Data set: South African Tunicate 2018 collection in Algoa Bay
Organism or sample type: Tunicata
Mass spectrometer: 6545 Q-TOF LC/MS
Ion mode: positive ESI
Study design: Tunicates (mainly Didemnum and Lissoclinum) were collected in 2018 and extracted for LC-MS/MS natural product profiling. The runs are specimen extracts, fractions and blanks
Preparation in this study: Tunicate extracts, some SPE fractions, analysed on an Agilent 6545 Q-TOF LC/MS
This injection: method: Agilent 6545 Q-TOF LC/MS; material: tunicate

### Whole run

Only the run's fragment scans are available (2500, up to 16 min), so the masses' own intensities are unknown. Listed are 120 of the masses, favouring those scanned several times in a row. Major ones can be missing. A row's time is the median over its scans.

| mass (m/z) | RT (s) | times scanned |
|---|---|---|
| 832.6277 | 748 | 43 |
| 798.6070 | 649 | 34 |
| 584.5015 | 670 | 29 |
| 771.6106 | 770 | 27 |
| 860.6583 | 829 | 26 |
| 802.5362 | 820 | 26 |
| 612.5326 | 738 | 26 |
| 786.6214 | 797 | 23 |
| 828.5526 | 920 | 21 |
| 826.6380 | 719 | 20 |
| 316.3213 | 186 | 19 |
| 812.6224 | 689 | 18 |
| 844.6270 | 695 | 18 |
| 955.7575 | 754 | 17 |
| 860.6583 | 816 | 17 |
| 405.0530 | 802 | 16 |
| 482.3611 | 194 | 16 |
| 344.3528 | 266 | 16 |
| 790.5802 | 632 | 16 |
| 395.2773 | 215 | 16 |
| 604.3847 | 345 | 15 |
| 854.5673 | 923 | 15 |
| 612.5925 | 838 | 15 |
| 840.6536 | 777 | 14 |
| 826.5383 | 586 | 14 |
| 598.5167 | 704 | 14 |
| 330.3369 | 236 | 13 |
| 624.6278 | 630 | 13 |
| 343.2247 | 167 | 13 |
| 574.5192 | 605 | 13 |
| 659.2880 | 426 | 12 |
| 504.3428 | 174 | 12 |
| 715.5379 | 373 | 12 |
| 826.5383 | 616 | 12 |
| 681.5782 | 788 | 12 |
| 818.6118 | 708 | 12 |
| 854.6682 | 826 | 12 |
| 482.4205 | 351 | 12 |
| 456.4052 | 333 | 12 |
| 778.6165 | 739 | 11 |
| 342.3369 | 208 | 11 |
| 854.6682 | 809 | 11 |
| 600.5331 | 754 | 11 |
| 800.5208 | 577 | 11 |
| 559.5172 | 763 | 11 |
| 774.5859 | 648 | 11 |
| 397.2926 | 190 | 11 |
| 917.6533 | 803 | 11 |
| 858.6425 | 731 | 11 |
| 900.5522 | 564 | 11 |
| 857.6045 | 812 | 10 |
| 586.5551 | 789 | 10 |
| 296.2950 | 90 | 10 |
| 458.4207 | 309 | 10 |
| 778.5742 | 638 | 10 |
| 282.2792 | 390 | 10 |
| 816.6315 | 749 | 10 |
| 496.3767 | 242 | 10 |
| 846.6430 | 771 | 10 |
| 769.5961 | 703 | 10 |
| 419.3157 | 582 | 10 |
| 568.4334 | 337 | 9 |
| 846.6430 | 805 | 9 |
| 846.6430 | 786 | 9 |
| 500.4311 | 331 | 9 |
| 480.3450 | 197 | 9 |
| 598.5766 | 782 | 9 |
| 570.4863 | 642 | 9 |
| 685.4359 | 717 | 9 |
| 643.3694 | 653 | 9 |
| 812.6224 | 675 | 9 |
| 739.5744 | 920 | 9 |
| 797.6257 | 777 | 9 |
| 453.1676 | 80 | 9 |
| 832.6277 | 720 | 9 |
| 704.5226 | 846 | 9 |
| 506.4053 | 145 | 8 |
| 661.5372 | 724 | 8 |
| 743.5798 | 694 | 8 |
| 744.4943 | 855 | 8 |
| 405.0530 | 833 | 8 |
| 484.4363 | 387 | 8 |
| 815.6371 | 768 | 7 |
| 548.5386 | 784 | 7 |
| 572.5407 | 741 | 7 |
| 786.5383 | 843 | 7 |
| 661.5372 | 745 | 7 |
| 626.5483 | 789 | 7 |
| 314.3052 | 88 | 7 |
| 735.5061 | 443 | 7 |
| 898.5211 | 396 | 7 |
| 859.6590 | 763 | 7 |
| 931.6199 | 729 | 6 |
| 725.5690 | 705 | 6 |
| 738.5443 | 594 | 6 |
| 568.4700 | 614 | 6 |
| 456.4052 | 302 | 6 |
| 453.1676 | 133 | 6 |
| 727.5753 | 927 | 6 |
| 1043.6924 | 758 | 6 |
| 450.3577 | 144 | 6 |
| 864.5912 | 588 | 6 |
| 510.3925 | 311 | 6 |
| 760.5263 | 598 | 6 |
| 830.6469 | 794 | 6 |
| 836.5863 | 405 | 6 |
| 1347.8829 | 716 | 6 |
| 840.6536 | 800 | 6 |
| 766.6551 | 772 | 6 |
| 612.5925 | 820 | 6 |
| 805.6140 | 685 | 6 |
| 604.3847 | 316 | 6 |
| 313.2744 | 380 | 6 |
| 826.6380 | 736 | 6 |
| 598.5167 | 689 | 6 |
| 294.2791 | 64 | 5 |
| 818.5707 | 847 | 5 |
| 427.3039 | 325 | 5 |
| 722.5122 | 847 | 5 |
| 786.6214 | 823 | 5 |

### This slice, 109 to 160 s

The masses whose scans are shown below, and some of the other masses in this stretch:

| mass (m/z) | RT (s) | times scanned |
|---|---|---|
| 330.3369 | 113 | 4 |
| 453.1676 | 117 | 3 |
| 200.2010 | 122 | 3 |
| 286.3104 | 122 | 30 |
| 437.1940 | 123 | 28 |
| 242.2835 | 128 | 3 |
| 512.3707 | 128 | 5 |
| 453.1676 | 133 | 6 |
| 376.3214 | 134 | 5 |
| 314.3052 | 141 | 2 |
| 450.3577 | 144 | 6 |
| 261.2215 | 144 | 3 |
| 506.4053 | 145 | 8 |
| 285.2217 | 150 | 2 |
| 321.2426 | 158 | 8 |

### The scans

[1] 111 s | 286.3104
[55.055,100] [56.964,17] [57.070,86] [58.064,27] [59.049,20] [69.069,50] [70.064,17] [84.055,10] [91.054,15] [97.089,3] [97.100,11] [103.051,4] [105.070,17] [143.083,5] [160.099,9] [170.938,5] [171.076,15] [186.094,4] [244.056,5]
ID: Ion C18H40NO+, likely [M+H]+ of C18H39NO; structure open.
Peak formulas, by exact mass: m/z 55.055 C4H7+ | m/z 57.070 C4H9+ | m/z 58.064 C3H8N+ | m/z 59.049 C3H7O+ | m/z 69.069 C5H9+

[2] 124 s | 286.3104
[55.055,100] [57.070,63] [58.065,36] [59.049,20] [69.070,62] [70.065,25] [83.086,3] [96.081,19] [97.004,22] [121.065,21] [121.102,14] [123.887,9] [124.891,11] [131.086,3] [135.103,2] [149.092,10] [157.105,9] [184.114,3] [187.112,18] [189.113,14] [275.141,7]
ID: Ion C18H40NO+, likely [M+H]+ of C18H39NO; structure open.
Peak formulas, by exact mass: m/z 55.055 C4H7+ | m/z 57.070 C4H9+ | m/z 58.065 C3H8N+ | m/z 59.049 C3H7O+ | m/z 69.070 C5H9+ | m/z 70.065 C4H8N+

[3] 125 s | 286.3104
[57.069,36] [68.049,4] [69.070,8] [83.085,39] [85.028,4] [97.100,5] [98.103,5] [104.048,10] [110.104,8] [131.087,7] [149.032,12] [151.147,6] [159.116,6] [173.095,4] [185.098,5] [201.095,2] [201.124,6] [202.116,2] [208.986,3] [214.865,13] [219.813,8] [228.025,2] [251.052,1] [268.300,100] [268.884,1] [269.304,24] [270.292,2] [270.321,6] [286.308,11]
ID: Ion C18H40NO+, likely [M+H]+ of C18H39NO; structure open.
Peak formulas, by exact mass: m/z 57.069 C4H9+ | m/z 69.070 C5H9+ | m/z 83.085 C6H11+ | m/z 151.147 C11H19+ | m/z 268.300 C18H38N+ (H2O lost) | m/z 286.308 C18H40NO+ (precursor)

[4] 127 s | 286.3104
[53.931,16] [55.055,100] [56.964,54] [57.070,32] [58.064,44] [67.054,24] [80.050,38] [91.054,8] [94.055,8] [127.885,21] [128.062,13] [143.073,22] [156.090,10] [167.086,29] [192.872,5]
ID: The ion is C18H40NO+. A better scan would help confirm this.

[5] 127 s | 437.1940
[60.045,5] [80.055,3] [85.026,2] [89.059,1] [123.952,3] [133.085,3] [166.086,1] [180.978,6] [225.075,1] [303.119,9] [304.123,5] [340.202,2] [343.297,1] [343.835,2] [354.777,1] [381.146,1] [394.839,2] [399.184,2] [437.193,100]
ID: The ion is C24H30NaO6+. A better scan would help confirm this.

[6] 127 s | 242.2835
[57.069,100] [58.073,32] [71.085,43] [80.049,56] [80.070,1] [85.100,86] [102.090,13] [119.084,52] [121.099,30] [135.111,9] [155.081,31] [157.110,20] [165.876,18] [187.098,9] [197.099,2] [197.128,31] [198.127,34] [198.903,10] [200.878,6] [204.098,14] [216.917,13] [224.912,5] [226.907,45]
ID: The ion is C16H36N+. Much of the strong signal is not assigned to this ion.

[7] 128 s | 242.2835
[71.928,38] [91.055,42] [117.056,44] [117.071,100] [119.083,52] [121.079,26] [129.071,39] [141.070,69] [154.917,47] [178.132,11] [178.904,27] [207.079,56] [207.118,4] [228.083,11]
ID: Tentative composition C16H36N+. A better scan would help confirm this. Much of the strong signal is not assigned to this ion.

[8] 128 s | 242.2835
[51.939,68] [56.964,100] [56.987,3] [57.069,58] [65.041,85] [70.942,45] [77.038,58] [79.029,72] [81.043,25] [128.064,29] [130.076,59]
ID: Tentative composition C16H36N+. Much of the strong signal is not assigned to this ion.

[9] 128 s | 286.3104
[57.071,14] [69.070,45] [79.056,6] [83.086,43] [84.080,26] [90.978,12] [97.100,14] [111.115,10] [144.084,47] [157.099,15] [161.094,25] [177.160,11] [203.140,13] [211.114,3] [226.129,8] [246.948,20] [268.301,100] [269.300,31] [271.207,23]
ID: [M+H]+ of C18H39NO; a weak lead is 1-aminooctadecan-2-ol, CCCCCCCCCCCCCCCCC(O)CN or something close to it.
Peak formulas, by exact mass: m/z 57.071 C4H9+ | m/z 69.070 C5H9+ | m/z 83.086 C6H11+ | m/z 84.080 C5H10N+ | m/z 268.301 C18H38N+ (H2O lost)

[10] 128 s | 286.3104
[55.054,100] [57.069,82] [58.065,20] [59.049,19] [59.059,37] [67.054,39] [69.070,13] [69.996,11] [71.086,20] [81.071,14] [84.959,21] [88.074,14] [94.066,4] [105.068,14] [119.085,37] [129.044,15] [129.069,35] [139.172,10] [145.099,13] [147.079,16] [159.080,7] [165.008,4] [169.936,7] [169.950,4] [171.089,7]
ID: Ion C18H40NO+, likely [M+H]+ of C18H39NO; structure open.
Peak formulas, by exact mass: m/z 55.054 C4H7+ | m/z 57.069 C4H9+ | m/z 58.065 C3H8N+ | m/z 59.049 C3H7O+ | m/z 67.054 C5H7+ | m/z 69.070 C5H9+ | m/z 71.086 C5H11+

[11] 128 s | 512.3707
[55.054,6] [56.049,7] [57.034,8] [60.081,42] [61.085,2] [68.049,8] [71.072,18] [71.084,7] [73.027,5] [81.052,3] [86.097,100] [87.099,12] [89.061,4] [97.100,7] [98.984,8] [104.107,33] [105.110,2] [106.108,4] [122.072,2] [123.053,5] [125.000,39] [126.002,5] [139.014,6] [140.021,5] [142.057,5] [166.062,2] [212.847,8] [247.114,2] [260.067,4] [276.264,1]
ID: The ion is C25H55NO7P+. Likely class: Glycerophospholipids. A better scan would help confirm this.
Peak formulas, by exact mass: m/z 55.054 C4H7+ | m/z 56.049 C3H6N+ | m/z 57.034 C3H5O+ | m/z 60.081 C3H10N+ | m/z 68.049 C4H6N+ | m/z 86.097 C5H12N+ | m/z 98.984 H4O4P+ | m/z 104.107 C5H14NO+ | m/z 125.000 C2H6O4P+

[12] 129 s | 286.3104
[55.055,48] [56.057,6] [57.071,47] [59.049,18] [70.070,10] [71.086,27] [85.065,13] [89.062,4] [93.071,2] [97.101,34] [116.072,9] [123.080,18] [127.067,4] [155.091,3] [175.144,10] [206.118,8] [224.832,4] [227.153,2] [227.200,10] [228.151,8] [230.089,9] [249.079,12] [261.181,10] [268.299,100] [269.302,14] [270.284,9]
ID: Ion C18H40NO+, likely [M+H]+ of C18H39NO; structure open.
Peak formulas, by exact mass: m/z 55.055 C4H7+ | m/z 57.071 C4H9+ | m/z 59.049 C3H7O+ | m/z 71.086 C5H11+ | m/z 85.065 C5H9O+ | m/z 97.101 C7H13+ | m/z 268.299 C18H38N+ (H2O lost)

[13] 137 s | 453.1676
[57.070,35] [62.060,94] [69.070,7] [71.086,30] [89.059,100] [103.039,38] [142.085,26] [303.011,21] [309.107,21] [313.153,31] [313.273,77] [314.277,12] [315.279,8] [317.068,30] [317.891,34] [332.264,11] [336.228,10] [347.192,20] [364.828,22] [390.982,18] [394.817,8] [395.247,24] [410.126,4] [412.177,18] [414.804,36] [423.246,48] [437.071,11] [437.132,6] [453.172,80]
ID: By mass alone: 103.039 C4H7O3+, 71.086 C5H11+, 69.070 C5H9+, 62.060 C2H8NO+, 57.070 C4H9+.

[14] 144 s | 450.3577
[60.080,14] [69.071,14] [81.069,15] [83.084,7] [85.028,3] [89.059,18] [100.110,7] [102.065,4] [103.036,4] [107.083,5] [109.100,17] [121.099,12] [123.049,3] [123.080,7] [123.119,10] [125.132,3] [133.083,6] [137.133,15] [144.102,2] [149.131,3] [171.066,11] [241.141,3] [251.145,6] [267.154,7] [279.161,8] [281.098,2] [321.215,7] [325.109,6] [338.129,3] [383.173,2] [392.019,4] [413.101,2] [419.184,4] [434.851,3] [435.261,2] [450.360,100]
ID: Tentative composition C27H48NO4+.

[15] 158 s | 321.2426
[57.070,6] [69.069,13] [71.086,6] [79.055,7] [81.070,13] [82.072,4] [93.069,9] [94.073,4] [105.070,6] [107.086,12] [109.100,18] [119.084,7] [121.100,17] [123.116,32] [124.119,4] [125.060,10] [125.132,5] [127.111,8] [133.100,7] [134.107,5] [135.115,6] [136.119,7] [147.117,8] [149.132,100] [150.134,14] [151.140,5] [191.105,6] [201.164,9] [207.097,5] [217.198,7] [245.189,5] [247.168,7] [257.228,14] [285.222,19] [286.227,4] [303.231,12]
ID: The ion is C20H33O3+.
Peak formulas, by exact mass: m/z 57.070 C4H9+ | m/z 69.069 C5H9+ | m/z 71.086 C5H11+ | m/z 79.055 C6H7+ | m/z 81.070 C6H9+ | m/z 93.069 C7H9+ | m/z 105.070 C8H9+ | m/z 107.086 C8H11+ | m/z 109.100 C8H13+ | m/z 123.116 C9H15+ | m/z 125.060 C7H9O2+ | m/z 125.132 C9H17+ | m/z 127.111 C8H15O+ | m/z 133.100 C10H13+ | m/z 147.117 C11H15+ | m/z 149.132 C11H17+ | m/z 201.164 C15H21+ | m/z 245.189 C17H25O+ (C3H8O2 lost) | m/z 247.168 C16H23O2+ (C4H10O lost) | m/z 285.222 C20H29O+ (2 H2O lost) | m/z 303.231 C20H31O2+ (H2O lost)

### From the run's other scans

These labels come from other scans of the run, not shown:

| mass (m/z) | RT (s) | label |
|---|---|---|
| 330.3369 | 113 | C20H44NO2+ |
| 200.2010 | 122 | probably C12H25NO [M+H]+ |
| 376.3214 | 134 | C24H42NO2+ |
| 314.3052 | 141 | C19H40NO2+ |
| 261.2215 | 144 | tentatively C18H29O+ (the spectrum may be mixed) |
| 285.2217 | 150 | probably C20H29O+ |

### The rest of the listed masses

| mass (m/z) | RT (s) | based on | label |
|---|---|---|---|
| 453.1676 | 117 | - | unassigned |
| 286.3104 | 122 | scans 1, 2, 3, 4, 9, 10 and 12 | tentatively 1-aminooctadecan-2-ol or an isomer, C18H39NO [M+H]+ |
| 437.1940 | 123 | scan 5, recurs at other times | probably C24H30NaO6+ (perhaps background, or a peak's tail) |
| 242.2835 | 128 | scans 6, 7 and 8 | probably C16H36N+ (the spectrum may be mixed) |
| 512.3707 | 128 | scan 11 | probably C25H55NO7P+ |
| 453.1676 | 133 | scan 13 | unassigned |
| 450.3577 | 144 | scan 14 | tentatively C27H48NO4+ |
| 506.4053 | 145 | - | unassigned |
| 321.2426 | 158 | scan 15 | C20H33O3+ |